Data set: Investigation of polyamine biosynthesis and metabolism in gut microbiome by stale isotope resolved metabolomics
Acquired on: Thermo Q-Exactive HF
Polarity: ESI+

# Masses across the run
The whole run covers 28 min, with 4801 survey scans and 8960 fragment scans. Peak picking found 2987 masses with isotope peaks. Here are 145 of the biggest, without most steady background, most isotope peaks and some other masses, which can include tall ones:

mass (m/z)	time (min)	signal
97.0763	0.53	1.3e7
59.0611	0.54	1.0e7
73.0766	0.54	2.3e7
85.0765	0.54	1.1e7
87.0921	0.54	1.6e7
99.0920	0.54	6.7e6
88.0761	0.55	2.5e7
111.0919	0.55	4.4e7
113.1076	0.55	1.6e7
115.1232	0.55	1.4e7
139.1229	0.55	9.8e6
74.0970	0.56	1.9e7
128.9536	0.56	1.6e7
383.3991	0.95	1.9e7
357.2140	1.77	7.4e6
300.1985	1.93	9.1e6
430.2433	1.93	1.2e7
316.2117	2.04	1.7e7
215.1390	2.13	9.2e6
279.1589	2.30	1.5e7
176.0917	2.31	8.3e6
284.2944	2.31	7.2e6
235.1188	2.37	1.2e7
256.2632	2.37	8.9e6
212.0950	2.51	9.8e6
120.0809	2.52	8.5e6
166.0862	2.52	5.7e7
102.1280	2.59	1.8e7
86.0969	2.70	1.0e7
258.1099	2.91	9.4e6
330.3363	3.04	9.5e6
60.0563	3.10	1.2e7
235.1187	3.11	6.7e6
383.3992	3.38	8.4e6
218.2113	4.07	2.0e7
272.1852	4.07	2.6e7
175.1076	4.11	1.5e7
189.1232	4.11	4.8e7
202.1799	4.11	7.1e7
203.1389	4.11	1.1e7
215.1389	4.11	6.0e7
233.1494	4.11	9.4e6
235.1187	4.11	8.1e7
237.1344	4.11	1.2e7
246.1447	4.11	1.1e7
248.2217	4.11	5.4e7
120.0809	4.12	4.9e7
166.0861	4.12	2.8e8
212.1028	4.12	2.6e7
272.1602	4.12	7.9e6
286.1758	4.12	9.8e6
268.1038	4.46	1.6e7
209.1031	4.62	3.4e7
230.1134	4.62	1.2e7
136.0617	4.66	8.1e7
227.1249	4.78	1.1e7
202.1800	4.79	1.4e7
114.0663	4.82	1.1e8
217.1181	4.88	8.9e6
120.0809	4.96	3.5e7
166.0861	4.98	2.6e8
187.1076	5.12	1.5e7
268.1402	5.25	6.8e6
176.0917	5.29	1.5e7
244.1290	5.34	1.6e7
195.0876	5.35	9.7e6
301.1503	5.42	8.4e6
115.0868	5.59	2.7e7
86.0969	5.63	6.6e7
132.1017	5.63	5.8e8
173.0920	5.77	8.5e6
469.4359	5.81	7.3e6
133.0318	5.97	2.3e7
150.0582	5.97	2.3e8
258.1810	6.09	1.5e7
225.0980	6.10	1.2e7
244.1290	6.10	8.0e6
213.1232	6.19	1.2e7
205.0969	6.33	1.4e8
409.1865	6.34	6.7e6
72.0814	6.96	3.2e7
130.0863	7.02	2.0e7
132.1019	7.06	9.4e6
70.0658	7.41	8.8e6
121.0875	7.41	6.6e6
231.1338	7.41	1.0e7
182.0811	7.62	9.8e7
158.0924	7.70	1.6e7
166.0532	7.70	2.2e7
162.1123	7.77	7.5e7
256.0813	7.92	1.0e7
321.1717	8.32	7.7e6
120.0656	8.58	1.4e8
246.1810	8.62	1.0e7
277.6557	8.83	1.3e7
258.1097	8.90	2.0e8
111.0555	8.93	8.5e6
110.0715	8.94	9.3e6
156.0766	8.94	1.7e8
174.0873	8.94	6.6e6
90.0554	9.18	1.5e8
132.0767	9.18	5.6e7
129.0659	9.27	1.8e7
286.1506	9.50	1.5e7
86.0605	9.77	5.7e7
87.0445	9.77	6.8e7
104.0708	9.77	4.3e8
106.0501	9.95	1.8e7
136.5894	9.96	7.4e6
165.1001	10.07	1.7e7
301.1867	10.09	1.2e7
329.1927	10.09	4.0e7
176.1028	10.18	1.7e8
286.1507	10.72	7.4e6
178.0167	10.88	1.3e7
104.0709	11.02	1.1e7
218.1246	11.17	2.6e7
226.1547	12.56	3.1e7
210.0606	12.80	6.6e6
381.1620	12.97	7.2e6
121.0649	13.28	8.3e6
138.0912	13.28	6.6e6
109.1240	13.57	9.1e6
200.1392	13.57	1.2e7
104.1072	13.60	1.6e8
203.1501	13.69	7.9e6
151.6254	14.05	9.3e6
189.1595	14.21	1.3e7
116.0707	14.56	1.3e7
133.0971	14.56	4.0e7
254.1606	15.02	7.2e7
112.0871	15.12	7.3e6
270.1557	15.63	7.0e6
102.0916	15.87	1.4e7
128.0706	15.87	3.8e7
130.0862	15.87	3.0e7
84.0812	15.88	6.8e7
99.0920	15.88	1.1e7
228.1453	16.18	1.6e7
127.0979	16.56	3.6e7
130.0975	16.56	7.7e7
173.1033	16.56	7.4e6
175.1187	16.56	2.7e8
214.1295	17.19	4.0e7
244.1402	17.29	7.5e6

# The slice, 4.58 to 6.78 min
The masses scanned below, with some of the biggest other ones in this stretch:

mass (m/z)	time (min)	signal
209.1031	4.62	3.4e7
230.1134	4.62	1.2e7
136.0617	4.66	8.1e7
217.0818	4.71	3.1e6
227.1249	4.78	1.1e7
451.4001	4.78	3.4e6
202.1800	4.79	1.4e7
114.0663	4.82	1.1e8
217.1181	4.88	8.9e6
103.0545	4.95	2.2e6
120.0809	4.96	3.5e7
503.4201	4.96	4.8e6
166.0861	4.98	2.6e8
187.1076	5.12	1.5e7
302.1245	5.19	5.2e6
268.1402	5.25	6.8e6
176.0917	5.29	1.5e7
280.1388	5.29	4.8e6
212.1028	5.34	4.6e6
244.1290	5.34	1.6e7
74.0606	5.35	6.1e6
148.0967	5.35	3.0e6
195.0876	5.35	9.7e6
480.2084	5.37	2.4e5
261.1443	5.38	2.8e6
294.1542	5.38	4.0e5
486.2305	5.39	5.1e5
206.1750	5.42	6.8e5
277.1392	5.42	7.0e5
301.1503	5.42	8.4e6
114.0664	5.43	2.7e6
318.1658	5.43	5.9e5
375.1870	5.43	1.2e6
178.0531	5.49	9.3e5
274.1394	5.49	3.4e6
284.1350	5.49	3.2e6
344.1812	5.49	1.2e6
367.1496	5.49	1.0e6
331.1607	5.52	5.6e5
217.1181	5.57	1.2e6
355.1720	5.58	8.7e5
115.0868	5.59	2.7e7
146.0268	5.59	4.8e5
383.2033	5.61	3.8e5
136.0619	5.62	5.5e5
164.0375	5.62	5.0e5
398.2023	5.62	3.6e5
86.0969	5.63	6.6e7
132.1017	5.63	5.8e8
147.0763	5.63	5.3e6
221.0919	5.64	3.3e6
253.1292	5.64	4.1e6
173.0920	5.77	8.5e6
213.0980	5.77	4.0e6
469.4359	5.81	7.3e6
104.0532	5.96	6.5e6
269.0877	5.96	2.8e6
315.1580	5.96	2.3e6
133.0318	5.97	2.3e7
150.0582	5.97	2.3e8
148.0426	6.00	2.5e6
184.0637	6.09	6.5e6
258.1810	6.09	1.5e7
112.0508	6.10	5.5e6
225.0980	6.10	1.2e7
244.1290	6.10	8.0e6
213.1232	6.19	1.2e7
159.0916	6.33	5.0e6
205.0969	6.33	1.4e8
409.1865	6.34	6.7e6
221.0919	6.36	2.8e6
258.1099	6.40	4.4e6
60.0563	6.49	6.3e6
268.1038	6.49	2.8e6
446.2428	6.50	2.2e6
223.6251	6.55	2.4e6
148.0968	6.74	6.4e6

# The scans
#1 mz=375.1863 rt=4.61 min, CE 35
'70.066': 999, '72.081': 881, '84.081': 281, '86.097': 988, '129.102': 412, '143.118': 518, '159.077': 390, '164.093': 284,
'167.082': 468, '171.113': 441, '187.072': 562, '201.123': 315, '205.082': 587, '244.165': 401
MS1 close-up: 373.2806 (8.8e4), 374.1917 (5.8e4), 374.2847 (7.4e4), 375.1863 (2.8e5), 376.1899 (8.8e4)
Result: Ion C15H27N4O7+, likely [M+H]+ of C15H26N4O7; structure open.
Fragment ions: 70.066 C4H8N+; 72.081 C4H10N+; 84.081 C5H10N+; 86.097 C5H12N+; 129.102 C6H13N2O+; 143.118 C7H15N2O+; 159.077 C6H11N2O3+; 164.093 C6H14NO4+; 167.082 C8H11N2O2+; 171.113 C8H15N2O2+; 187.072 C7H11N2O4+; 201.123 C9H17N2O3+; 205.082 C7H13N2O5+; 244.165 C11H22N3O3+

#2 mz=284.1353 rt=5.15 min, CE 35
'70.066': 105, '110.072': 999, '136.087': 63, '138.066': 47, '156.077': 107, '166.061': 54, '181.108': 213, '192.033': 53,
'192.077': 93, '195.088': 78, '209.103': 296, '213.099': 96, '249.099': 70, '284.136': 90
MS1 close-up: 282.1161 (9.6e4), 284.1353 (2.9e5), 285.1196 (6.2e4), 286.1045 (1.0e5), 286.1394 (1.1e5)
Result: Tentatively CC(N)C(=O)NC(Cc1cnc[nH]1)C(=O)NCC(=O)O or a related isomer (C11H17N5O4, [M+H]+). Class: Polypeptides.
Fragment ions: 70.066 C4H8N+; 110.072 C5H8N3+; 136.087 C7H10N3+; 138.066 C6H8N3O+; 156.077 C6H10N3O2+; 166.061 C7H8N3O2+; 181.108 C8H13N4O+; 192.077 C9H10N3O2+ (loss of C2H8N2O2); 195.088 C8H11N4O2+ (loss of C3H7NO2); 209.103 C9H13N4O2+ (loss of C2H5NO2); 213.099 C8H13N4O3+ (loss of C3H5NO); 249.099 C11H13N4O3+ (loss of H2O + NH3); 284.136 precursor

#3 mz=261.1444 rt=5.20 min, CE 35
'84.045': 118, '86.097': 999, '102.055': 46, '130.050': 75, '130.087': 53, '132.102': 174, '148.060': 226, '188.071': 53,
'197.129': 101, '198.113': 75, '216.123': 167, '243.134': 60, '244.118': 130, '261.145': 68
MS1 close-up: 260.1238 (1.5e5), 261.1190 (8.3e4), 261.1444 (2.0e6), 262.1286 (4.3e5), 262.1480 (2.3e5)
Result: [M+H]+ of C11H20N2O5; probably Leu-Glu, CC(C)CC(N)C(=O)NC(CCC(=O)O)C(=O)O or a near isomer. Class: Carboxylic acids and derivatives.
Fragment ions: 84.045 C4H6NO+; 86.097 C5H12N+; 102.055 C4H8NO2+; 130.050 C5H8NO3+; 130.087 C6H12NO2+; 132.102 C6H14NO2+; 148.060 C5H10NO4+; 197.129 C10H17N2O2+ (loss of CH2O2 + H2O); 198.113 C10H16NO3+ (loss of CH5NO2); 216.123 C10H18NO4+ (loss of CH3NO); 243.134 C11H19N2O4+ (loss of H2O); 244.118 C11H18NO5+ (loss of NH3); 261.145 precursor

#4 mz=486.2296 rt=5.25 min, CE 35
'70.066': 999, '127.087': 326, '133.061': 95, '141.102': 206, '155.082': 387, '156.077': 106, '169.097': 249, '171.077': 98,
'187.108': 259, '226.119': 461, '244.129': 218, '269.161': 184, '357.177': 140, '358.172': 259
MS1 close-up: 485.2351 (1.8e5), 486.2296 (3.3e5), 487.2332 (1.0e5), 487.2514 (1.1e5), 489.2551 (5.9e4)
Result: Ion C19H32N7O8+, likely [M+H]+ of C19H31N7O8; structure open. Class: Polypeptides.
Fragment ions: 70.066 C4H8N+; 127.087 C6H11N2O+; 133.061 C4H9N2O3+; 141.102 C7H13N2O+; 155.082 C7H11N2O2+; 156.077 C6H10N3O2+; 169.097 C8H13N2O2+; 171.077 C7H11N2O3+; 187.108 C8H15N2O3+; 226.119 C10H16N3O3+; 244.129 C10H18N3O4+; 357.177 C15H25N4O6+
Possible structures for C19H31N7O8 [M+H]+ (probability): CC(N)C(=O)NCC(=O)N1CCCC1C(=O)NC(C)C(=O)NCC(=O)NC(CC(N)=O)C(=O)O (in silico) 11%; something else 89%

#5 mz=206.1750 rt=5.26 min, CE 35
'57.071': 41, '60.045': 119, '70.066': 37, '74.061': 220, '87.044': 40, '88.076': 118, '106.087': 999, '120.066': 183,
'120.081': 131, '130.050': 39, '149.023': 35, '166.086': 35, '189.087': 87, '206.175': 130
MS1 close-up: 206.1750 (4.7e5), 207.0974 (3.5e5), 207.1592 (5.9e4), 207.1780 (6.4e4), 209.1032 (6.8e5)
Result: Ion C10H24NO3+, likely [M+H]+ of C10H23NO3; structure open.
Fragment ions: 57.071 C4H9+; 60.045 C2H6NO+; 74.061 C3H8NO+; 88.076 C4H10NO+; 106.087 C4H12NO2+; 120.066 C4H10NO3+ (loss of C6H14); 206.175 precursor
Possible structures for C10H23NO3 [M+H]+ (probability): 1-[bis(2-hydroxyethyl)amino]hexan-1-ol, CCCCCC(O)N(CCO)CCO 18%; 2-[bis(2-hydroxyethyl)amino]-2-ethylbutan-1-ol, CCC(CC)(CO)N(CCO)CCO 17%; something else 65%

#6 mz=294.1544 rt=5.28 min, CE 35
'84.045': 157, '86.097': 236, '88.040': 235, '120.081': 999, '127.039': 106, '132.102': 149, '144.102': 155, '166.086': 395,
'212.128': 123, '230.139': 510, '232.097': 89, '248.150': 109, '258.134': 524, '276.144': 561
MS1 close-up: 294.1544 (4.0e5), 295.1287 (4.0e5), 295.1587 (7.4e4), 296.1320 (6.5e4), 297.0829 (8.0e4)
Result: Ion C12H24NO7+, likely [M+H]+ of C12H23NO7; structure open. Class: Carboxylic acids and derivatives.
Fragment ions: 84.045 C4H6NO+; 86.097 C5H12N+; 88.040 C3H6NO2+; 120.081 C8H10N+; 127.039 C6H7O3+; 132.102 C6H14NO2+; 144.102 C7H14NO2+; 166.086 C9H12NO2+; 212.128 C11H18NO3+; 230.139 C11H20NO4+ (loss of CH2O2 + H2O); 248.150 C11H22NO5+ (loss of CH2O2); 258.134 C12H20NO5+ (loss of 2 H2O); 276.144 C12H22NO6+ (loss of H2O)

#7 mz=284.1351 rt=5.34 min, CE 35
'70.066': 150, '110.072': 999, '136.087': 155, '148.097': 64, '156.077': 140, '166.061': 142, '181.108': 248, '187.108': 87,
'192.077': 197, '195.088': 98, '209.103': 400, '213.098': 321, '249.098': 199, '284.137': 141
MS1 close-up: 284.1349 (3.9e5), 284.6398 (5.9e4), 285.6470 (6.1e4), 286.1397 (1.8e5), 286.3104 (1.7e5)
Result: Tentatively CC(N)C(=O)NC(Cc1cnc[nH]1)C(=O)NCC(=O)O or a related isomer (C11H17N5O4, [M+H]+). Class: Polypeptides.
Fragment ions: 70.066 C4H8N+; 110.072 C5H8N3+; 136.087 C7H10N3+; 148.097 C6H14NO3+; 156.077 C6H10N3O2+; 166.061 C7H8N3O2+; 181.108 C8H13N4O+; 187.108 C8H15N2O3+ (loss of C3H3N3O); 192.077 C9H10N3O2+ (loss of C2H8N2O2); 195.088 C8H11N4O2+ (loss of C3H7NO2); 209.103 C9H13N4O2+ (loss of C2H5NO2); 213.098 C8H13N4O3+ (loss of C3H5NO); 249.098 C11H13N4O3+ (loss of H2O + NH3); 284.137 precursor

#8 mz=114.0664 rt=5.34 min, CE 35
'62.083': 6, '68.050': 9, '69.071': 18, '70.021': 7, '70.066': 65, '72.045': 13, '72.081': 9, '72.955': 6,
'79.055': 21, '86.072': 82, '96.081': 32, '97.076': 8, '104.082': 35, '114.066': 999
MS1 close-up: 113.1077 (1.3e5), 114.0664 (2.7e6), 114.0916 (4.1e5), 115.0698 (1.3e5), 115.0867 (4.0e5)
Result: Tentatively Creatinine, CN1CC(=O)NC1=N (C4H7N3O, [M+H]+).

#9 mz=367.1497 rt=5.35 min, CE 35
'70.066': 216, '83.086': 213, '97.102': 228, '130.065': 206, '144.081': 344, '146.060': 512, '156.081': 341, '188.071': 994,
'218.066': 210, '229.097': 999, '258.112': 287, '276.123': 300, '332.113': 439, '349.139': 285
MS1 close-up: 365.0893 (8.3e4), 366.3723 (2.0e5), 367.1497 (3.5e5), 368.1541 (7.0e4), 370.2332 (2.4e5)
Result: [M+H]+ of C17H22N2O7; probably 1-beta-D-Glucopyranosyl-L-tryptophan, NC(Cc1cn(C2OC(CO)C(O)C(O)C2O)c2ccccc12)C(=O)O or a near isomer.
Fragment ions: 70.066 C4H8N+; 83.086 C6H11+; 97.102 C7H13+; 130.065 C9H8N+; 144.081 C10H10N+; 146.060 C9H8NO+; 156.081 C11H10N+; 188.071 C11H10NO2+; 218.066 C8H12NO6+; 229.097 C13H13N2O2+; 258.112 C15H16NO3+; 276.123 C15H18NO4+ (loss of C2H5NO3); 332.113 C17H18NO6+ (loss of H2O + NH3)

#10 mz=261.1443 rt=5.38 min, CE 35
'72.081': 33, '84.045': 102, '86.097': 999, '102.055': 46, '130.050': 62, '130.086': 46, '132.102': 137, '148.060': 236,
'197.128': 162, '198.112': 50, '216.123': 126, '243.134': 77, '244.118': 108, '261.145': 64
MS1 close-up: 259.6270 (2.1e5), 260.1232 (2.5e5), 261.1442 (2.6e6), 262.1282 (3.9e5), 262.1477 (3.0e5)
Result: [M+H]+ of C11H20N2O5; probably Leu-Glu, CC(C)CC(N)C(=O)NC(CCC(=O)O)C(=O)O or a near isomer. Class: Carboxylic acids and derivatives.
Fragment ions: 84.045 C4H6NO+; 86.097 C5H12N+; 102.055 C4H8NO2+; 130.050 C5H8NO3+; 130.086 C6H12NO2+; 132.102 C6H14NO2+; 148.060 C5H10NO4+; 197.128 C10H17N2O2+ (loss of CH2O2 + H2O); 198.112 C10H16NO3+ (loss of CH5NO2); 216.123 C10H18NO4+ (loss of CH3NO); 243.134 C11H19N2O4+ (loss of H2O); 244.118 C11H18NO5+ (loss of NH3); 261.145 precursor

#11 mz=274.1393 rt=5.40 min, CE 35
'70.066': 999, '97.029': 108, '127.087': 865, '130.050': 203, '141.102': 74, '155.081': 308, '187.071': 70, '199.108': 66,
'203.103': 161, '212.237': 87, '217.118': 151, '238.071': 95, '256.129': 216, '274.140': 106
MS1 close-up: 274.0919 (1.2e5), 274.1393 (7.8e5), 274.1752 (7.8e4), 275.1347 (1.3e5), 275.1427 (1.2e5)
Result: Tentatively Gly-Pro-Thr, CC(O)C(NC(=O)C1CCCN1C(=O)CN)C(=O)O or a related isomer (C11H19N3O5, [M+H]+). Class: Polypeptides.
Fragment ions: 70.066 C4H8N+; 97.029 C5H5O2+; 127.087 C6H11N2O+; 130.050 C5H8NO3+; 141.102 C7H13N2O+; 155.081 C7H11N2O2+; 187.071 C7H11N2O4+ (loss of C4H9NO); 199.108 C9H15N2O3+ (loss of C2H5NO2); 203.103 C8H15N2O4+ (loss of C3H5NO); 217.118 C9H17N2O4+ (loss of C2H3NO); 256.129 C11H18N3O4+ (loss of H2O); 274.140 precursor
Possible structures for C11H19N3O5 [M+H]+ (probability): Gly-Pro-Thr, CC(O)C(NC(=O)C1CCCN1C(=O)CN)C(=O)O 38%; something else 62%

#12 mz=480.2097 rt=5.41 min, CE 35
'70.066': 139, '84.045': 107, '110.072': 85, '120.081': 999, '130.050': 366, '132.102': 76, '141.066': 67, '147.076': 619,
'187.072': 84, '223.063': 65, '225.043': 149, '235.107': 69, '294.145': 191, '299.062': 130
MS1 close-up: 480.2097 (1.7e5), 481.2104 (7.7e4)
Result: Low-mass fragments fit 147.076 C5H11N2O3+, 141.066 C6H9N2O2+, 130.050 C5H8NO3+, 120.081 C8H10N+, 110.072 C5H8N3+, 84.045 C4H6NO+, 70.066 C4H8N+. Commonly read as 120.081 (phenylalanine immonium), though other structures fit. Candidate ion formulas, none certain: C22H26N9O4+ 0.13.

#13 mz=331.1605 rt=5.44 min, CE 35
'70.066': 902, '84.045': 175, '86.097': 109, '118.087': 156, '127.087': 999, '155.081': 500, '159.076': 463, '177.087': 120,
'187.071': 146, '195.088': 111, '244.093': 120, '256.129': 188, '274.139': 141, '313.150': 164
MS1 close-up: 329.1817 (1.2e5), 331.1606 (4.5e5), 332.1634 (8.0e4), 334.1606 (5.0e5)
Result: Ion C13H23N4O6+, likely [M+H]+ of C13H22N4O6; structure open. Class: Polypeptides.
Fragment ions: 70.066 C4H8N+; 84.045 C4H6NO+; 86.097 C5H12N+; 118.087 C5H12NO2+; 127.087 C6H11N2O+; 155.081 C7H11N2O2+; 159.076 C6H11N2O3+; 177.087 C6H13N2O4+; 187.071 C7H11N2O4+; 244.093 C9H14N3O5+ (loss of C4H9NO); 256.129 C11H18N3O4+ (loss of C2H5NO2); 313.150 C13H21N4O5+ (loss of H2O)

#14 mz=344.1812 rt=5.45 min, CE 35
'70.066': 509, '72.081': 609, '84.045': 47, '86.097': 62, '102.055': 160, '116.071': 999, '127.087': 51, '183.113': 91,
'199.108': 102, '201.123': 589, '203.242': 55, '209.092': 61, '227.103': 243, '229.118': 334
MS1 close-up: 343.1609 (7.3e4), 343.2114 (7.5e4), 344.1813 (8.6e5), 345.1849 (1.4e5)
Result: Ion C15H26N3O6+, likely [M+H]+ of C15H25N3O6; structure open. Class: Carboxylic acids and derivatives.
Fragment ions: 70.066 C4H8N+; 72.081 C4H10N+; 84.045 C4H6NO+; 86.097 C5H12N+; 102.055 C4H8NO2+; 116.071 C5H10NO2+; 127.087 C6H11N2O+; 183.113 C9H15N2O2+; 199.108 C9H15N2O3+; 201.123 C9H17N2O3+; 209.092 C10H13N2O3+; 227.103 C10H15N2O4+; 229.118 C10H17N2O4+

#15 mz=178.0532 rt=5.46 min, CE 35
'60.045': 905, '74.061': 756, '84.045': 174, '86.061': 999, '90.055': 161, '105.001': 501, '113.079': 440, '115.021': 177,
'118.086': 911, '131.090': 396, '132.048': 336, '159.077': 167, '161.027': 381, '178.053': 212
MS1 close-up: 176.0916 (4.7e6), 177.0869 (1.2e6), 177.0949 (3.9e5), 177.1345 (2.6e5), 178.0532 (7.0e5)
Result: Ion C6H12NO3S+, likely [M+H]+ of C6H11NO3S; structure open.
Fragment ions: 60.045 C2H6NO+; 74.061 C3H8NO+; 84.045 C4H6NO+ (loss of C2H6O2S); 86.061 C4H8NO+ (loss of C2H4O2S); 90.055 C3H8NO2+ (loss of C3H4OS); 105.001 C3H5O2S+ (loss of C3H7NO); 115.021 C5H7OS+ (loss of CH5NO2); 118.086 C5H12NO2+ (loss of COS); 132.048 C5H10NOS+ (loss of CH2O2); 161.027 C6H9O3S+ (loss of NH3); 178.053 precursor

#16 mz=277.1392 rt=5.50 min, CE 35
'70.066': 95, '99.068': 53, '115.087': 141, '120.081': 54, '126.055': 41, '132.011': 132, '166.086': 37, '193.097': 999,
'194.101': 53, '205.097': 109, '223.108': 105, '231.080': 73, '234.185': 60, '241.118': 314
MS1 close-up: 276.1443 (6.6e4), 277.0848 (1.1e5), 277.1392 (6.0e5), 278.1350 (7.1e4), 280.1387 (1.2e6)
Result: Ion C11H21N2O6+, likely [M+H]+ of C11H20N2O6; structure open.
Fragment ions: 70.066 C4H8N+; 115.087 C5H11N2O+; 120.081 C8H10N+; 126.055 C6H8NO2+; 193.097 C10H13N2O2+; 205.097 C11H13N2O2+; 223.108 C11H15N2O3+ (loss of 3 H2O); 241.118 C11H17N2O4+ (loss of 2 H2O)
Possible structures for C11H20N2O6 [M+H]+ (probability): O=C(NC1C(O)OC(CO)C(O)C1O)C1CCCN1 10%; O=C1NCCCC1NCC(=O)C(O)C(O)C(O)CO (in silico) 4%; something else 86%

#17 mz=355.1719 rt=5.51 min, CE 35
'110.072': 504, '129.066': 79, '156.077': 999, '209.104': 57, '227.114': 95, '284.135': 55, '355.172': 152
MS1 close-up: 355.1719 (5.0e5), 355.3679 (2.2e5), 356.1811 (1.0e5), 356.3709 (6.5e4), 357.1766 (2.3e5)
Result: Ion C14H23N6O5+, likely [M+H]+ of C14H22N6O5; structure open. Class: Polypeptides.
Fragment ions: 110.072 C5H8N3+; 129.066 C5H9N2O2+; 156.077 C6H10N3O2+; 209.104 C9H13N4O2+; 227.114 C9H15N4O3+; 284.135 C11H18N5O4+ (loss of C3H5NO); 355.172 precursor
Possible structures for C14H22N6O5 [M+H]+ (probability): CC(N)C(=O)NCC(=O)NC(C)C(=O)NC(Cc1cnc[nH]1)C(=O)O (in silico) 12%; something else 88%

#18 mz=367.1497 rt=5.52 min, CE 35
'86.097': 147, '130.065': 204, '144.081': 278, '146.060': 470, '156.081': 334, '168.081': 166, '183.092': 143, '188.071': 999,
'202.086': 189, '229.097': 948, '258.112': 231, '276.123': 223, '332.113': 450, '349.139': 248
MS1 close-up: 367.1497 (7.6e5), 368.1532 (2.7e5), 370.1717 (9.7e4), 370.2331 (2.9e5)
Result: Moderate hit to 1-beta-D-Glucopyranosyl-L-tryptophan, C(N)(Cc1cn(C2OC(CO)C(O)C(O)C2O)c2ccccc12)C(=O)O; C17H22N2O7 as [M+H]+. The formula is firmer than the structure. Belongs to Nucleoside and nucleotide analogues.
Fragment ions: 130.065 C9H8N+; 144.081 C10H10N+; 146.060 C9H8NO+; 156.081 C11H10N+; 168.081 C12H10N+; 183.092 C12H11N2+; 188.071 C11H10NO2+; 202.086 C12H12NO2+; 229.097 C13H13N2O2+; 258.112 C15H16NO3+; 276.123 C15H18NO4+ (loss of C2H5NO3); 332.113 C17H18NO6+ (loss of H2O + NH3)

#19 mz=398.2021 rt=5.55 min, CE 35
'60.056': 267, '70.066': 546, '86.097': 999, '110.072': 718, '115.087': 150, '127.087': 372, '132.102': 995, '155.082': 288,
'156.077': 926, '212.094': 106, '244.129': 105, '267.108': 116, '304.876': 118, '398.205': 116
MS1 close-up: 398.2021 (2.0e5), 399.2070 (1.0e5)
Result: Low-mass fragments fit 156.077 C6H10N3O2+, 155.082 C7H11N2O2+, 132.102 C6H14NO2+, 127.087 C6H11N2O+, 115.087 C5H11N2O+, 110.072 C5H8N3+, 86.097 C5H12N+. Commonly read as 110.072 (histidine immonium), 86.097 (leucine or isoleucine immonium), though other structures fit.

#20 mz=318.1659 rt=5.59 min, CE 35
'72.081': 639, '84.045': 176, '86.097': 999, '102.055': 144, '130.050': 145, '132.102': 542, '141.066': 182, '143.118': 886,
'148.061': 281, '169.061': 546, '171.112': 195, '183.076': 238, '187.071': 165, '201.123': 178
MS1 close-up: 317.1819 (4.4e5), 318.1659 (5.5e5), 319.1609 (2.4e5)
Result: Ion C13H24N3O6+, likely [M+H]+ of C13H23N3O6; structure open.
Fragment ions: 72.081 C4H10N+; 84.045 C4H6NO+; 86.097 C5H12N+; 102.055 C4H8NO2+; 130.050 C5H8NO3+; 132.102 C6H14NO2+; 141.066 C6H9N2O2+; 143.118 C7H15N2O+; 148.061 C5H10NO4+; 169.061 C7H9N2O3+; 171.112 C8H15N2O2+; 183.076 C8H11N2O3+; 187.071 C7H11N2O4+; 201.123 C9H17N2O3+

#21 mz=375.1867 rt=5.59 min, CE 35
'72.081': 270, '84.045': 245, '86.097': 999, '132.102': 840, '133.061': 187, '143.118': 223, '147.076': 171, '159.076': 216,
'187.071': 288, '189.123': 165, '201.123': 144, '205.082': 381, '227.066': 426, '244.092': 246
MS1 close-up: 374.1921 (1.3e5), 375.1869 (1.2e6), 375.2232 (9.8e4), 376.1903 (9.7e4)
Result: Ion C15H27N4O7+, likely [M+H]+ of C15H26N4O7; structure open.
Fragment ions: 72.081 C4H10N+; 84.045 C4H6NO+; 86.097 C5H12N+; 132.102 C6H14NO2+; 133.061 C4H9N2O3+; 143.118 C7H15N2O+; 147.076 C5H11N2O3+; 159.076 C6H11N2O3+; 187.071 C7H11N2O4+; 189.123 C8H17N2O3+; 201.123 C9H17N2O3+; 205.082 C7H13N2O5+; 227.066 C9H11N2O5+

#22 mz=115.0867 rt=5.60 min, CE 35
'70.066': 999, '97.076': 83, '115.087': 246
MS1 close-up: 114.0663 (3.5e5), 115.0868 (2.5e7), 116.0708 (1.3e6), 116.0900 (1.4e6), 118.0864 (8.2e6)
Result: Composition C5H11N2O+; not identified further.
Fragment ions: 70.066 C4H8N+ (loss of CH3NO); 97.076 C5H9N2+ (loss of H2O); 115.087 precursor

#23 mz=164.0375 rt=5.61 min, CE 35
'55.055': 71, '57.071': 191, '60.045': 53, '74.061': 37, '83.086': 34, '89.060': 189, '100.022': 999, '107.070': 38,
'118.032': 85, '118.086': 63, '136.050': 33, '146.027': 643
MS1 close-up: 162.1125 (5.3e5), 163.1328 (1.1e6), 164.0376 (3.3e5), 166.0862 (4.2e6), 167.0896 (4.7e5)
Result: Ion C5H10NO3S+, likely [M+H]+ of C5H9NO3S; structure open. Class: Carboxylic acids and derivatives.
Fragment ions: 55.055 C4H7+; 57.071 C4H9+; 60.045 C2H6NO+; 89.060 C4H9O2+ (loss of CHNOS); 100.022 C4H6NS+ (loss of CH2O2 + H2O); 118.032 C4H8NOS+ (loss of CH2O2); 146.027 C5H8NO2S+ (loss of H2O)

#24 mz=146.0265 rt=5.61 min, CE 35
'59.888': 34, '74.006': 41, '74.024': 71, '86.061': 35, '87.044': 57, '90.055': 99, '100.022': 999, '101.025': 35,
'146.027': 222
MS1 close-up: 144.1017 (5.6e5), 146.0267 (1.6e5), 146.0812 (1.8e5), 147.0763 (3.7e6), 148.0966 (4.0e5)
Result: Appears at about the same time as scan 23, and the two masses fit one molecule, C5H9NO3S, as [M+H]+ there and [M+H-H2O]+ here. So this ion is probably C5H8NO2S+.
Fragment ions: 74.006 C2H4NS+ (loss of C3H4O2); 74.024 C2H4NO2+ (loss of C3H4S); 87.044 C4H7O2+ (loss of CHNS); 100.022 C4H6NS+ (loss of CH2O2); 146.027 precursor

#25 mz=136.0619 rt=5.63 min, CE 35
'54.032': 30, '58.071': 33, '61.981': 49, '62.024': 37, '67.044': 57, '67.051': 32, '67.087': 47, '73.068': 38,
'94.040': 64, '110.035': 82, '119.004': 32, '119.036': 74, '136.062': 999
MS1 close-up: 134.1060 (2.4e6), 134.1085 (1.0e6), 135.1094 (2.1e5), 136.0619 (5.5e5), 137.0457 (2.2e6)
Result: Composition C5H6N5+; not identified further.

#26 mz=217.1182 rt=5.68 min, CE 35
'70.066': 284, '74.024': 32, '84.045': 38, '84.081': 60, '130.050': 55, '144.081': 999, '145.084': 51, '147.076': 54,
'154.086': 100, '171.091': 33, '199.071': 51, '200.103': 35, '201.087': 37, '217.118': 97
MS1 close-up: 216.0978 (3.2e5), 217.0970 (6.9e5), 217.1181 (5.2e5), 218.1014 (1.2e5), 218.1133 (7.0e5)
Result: Ion C9H17N2O4+, likely [M+H]+ of C9H16N2O4; structure open. Much of the strong signal is not assigned to this ion. The spectrum may be mixed.

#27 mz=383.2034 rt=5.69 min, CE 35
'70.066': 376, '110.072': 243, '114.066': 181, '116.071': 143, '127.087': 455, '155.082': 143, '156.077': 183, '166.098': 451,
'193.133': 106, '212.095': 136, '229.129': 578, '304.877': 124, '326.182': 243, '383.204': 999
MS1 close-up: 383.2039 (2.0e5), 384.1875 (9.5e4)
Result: Ion formula probably C16H27N6O5+.
Fragment ions: 70.066 C4H8N+; 110.072 C5H8N3+; 114.066 C4H8N3O+; 116.071 C5H10NO2+; 127.087 C6H11N2O+; 155.082 C7H11N2O2+; 156.077 C6H10N3O2+; 166.098 C8H12N3O+; 193.133 C11H17N2O+; 212.095 C13H12N2O+•; 229.129 C9H17N4O3+; 326.182 C14H24N5O4+ (loss of C2H3NO); 383.204 precursor

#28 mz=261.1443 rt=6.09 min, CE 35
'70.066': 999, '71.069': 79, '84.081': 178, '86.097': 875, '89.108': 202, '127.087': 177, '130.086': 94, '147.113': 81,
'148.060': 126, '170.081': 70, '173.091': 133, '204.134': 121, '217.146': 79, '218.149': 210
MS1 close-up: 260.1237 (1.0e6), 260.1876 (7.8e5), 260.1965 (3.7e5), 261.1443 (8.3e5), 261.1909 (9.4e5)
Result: Ion C11H21N2O5+, likely [M+H]+ of C11H20N2O5; structure open. Class: Carboxylic acids and derivatives. The spectrum may be mixed.
Fragment ions: 70.066 C4H8N+; 84.081 C5H10N+; 86.097 C5H12N+; 89.108 C4H13N2+; 127.087 C6H11N2O+; 130.086 C6H12NO2+; 147.113 C6H15N2O2+; 148.060 C5H10NO4+; 170.081 C8H12NO3+ (loss of C3H9NO2)

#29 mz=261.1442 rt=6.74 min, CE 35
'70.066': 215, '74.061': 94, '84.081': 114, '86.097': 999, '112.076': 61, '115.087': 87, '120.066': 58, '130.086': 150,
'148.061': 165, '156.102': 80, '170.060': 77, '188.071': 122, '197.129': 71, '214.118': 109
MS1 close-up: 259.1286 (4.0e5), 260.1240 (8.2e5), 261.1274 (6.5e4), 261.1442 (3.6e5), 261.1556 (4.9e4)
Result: Ion C11H21N2O5+, likely [M+H]+ of C11H20N2O5; structure open. Class: Carboxylic acids and derivatives.
Fragment ions: 70.066 C4H8N+; 74.061 C3H8NO+; 84.081 C5H10N+; 86.097 C5H12N+; 112.076 C6H10NO+; 115.087 C5H11N2O+; 120.066 C4H10NO3+; 130.086 C6H12NO2+; 148.061 C5H10NO4+; 156.102 C8H14NO2+; 197.129 C10H17N2O2+ (loss of CH2O2 + H2O)
Possible structures for C11H20N2O5 [M+H]+ (probability): Leu-Glu, CC(C)CC(N)C(=O)NC(CCC(=O)O)C(=O)O 22%; Isoleucylglutamate, CCC(C)C(N)C(=O)NC(CCC(=O)O)C(=O)O 5%; something else 73%

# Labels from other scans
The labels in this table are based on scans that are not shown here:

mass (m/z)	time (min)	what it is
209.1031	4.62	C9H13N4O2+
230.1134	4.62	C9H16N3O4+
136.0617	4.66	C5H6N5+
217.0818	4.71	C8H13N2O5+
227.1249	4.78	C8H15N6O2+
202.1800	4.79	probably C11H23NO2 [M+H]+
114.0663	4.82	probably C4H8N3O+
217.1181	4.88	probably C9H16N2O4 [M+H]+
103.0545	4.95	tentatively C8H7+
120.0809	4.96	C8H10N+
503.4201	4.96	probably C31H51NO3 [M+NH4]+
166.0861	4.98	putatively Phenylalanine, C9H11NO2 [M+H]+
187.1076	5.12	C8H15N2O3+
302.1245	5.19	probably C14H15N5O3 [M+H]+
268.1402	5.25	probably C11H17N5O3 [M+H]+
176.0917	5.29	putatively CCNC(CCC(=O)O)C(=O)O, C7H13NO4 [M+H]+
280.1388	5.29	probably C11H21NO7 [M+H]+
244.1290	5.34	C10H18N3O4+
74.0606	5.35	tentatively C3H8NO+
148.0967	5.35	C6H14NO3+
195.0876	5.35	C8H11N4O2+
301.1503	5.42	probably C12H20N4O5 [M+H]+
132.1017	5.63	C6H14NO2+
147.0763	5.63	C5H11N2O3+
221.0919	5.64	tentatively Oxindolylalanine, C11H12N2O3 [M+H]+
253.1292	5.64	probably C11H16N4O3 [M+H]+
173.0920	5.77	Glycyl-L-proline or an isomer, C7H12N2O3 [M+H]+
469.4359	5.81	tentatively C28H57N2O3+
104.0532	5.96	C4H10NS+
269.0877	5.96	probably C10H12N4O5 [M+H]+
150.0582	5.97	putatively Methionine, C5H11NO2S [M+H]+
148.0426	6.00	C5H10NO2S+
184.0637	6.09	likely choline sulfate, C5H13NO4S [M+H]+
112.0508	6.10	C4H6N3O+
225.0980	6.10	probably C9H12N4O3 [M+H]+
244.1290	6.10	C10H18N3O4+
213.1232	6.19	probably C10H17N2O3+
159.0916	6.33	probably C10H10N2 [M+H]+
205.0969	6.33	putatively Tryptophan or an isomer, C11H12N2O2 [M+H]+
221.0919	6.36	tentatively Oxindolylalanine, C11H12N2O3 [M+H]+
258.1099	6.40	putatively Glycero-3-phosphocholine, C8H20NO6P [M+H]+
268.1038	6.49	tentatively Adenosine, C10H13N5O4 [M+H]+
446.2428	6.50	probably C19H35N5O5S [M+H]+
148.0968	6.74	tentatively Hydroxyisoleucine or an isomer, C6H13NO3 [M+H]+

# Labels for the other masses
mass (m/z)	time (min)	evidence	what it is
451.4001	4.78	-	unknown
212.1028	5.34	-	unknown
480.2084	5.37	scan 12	unknown
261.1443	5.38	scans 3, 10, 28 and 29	likely Leu-Glu or an isomer, C11H20N2O5 [M+H]+
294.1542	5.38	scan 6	probably C12H23NO7 [M+H]+
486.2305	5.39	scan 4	probably C19H31N7O8 [M+H]+
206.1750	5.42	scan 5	probably C10H23NO3 [M+H]+
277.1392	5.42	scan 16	probably C11H20N2O6 [M+H]+
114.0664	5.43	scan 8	tentatively Creatinine, C4H7N3O [M+H]+
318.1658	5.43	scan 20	probably C13H23N3O6 [M+H]+
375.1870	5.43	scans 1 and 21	probably C15H26N4O7 [M+H]+
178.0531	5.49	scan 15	probably C6H11NO3S [M+H]+
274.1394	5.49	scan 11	tentatively Gly-Pro-Thr or an isomer, C11H19N3O5 [M+H]+
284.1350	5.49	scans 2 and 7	tentatively CC(N)C(=O)NC(Cc1cnc[nH]1)C(=O)NCC(=O)O or an isomer, C11H17N5O4 [M+H]+
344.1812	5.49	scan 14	probably C15H25N3O6 [M+H]+
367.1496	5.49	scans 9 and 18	likely 1-beta-D-Glucopyranosyl-L-tryptophan or an isomer, C17H22N2O7 [M+H]+
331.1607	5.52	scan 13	probably C13H22N4O6 [M+H]+
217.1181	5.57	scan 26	probably C9H16N2O4 [M+H]+ (the spectrum may be mixed)
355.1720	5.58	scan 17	probably C14H22N6O5 [M+H]+
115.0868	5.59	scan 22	C5H11N2O+
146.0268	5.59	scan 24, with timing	probably [M+H-H2O]+ of the molecule that gives 164.0375 (C5H9NO3S)
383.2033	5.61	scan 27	tentatively C16H27N6O5+
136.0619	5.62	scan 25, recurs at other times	probably C5H6N5+ (perhaps background, or a peak's tail)
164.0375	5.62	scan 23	probably C5H9NO3S [M+H]+
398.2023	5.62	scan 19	unknown
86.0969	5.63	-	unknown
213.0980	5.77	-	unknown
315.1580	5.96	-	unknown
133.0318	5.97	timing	probably [M+H-NH3]+ of the molecule that gives 150.0582 (putatively Methionine)
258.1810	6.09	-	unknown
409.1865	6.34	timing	probably [2M+H]+ of the molecule that gives 205.0969 (putatively Tryptophan or an isomer)
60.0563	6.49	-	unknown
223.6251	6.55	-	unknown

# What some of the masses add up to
- At 5.62 min, 2 masses probably come from one molecule, C5H9NO3S: 164.0375 [M+H]+ and 146.0268 [M+H-H2O]+.
- At 5.97 min, 2 masses probably come from one molecule, putatively Methionine (C5H11NO2S): 150.0582 [M+H]+ and 133.0318 [M+H-NH3]+.
- At 6.33 min, 2 masses probably come from one molecule, putatively Tryptophan or an isomer (C11H12N2O2): 205.0969 [M+H]+ and 409.1865 [2M+H]+.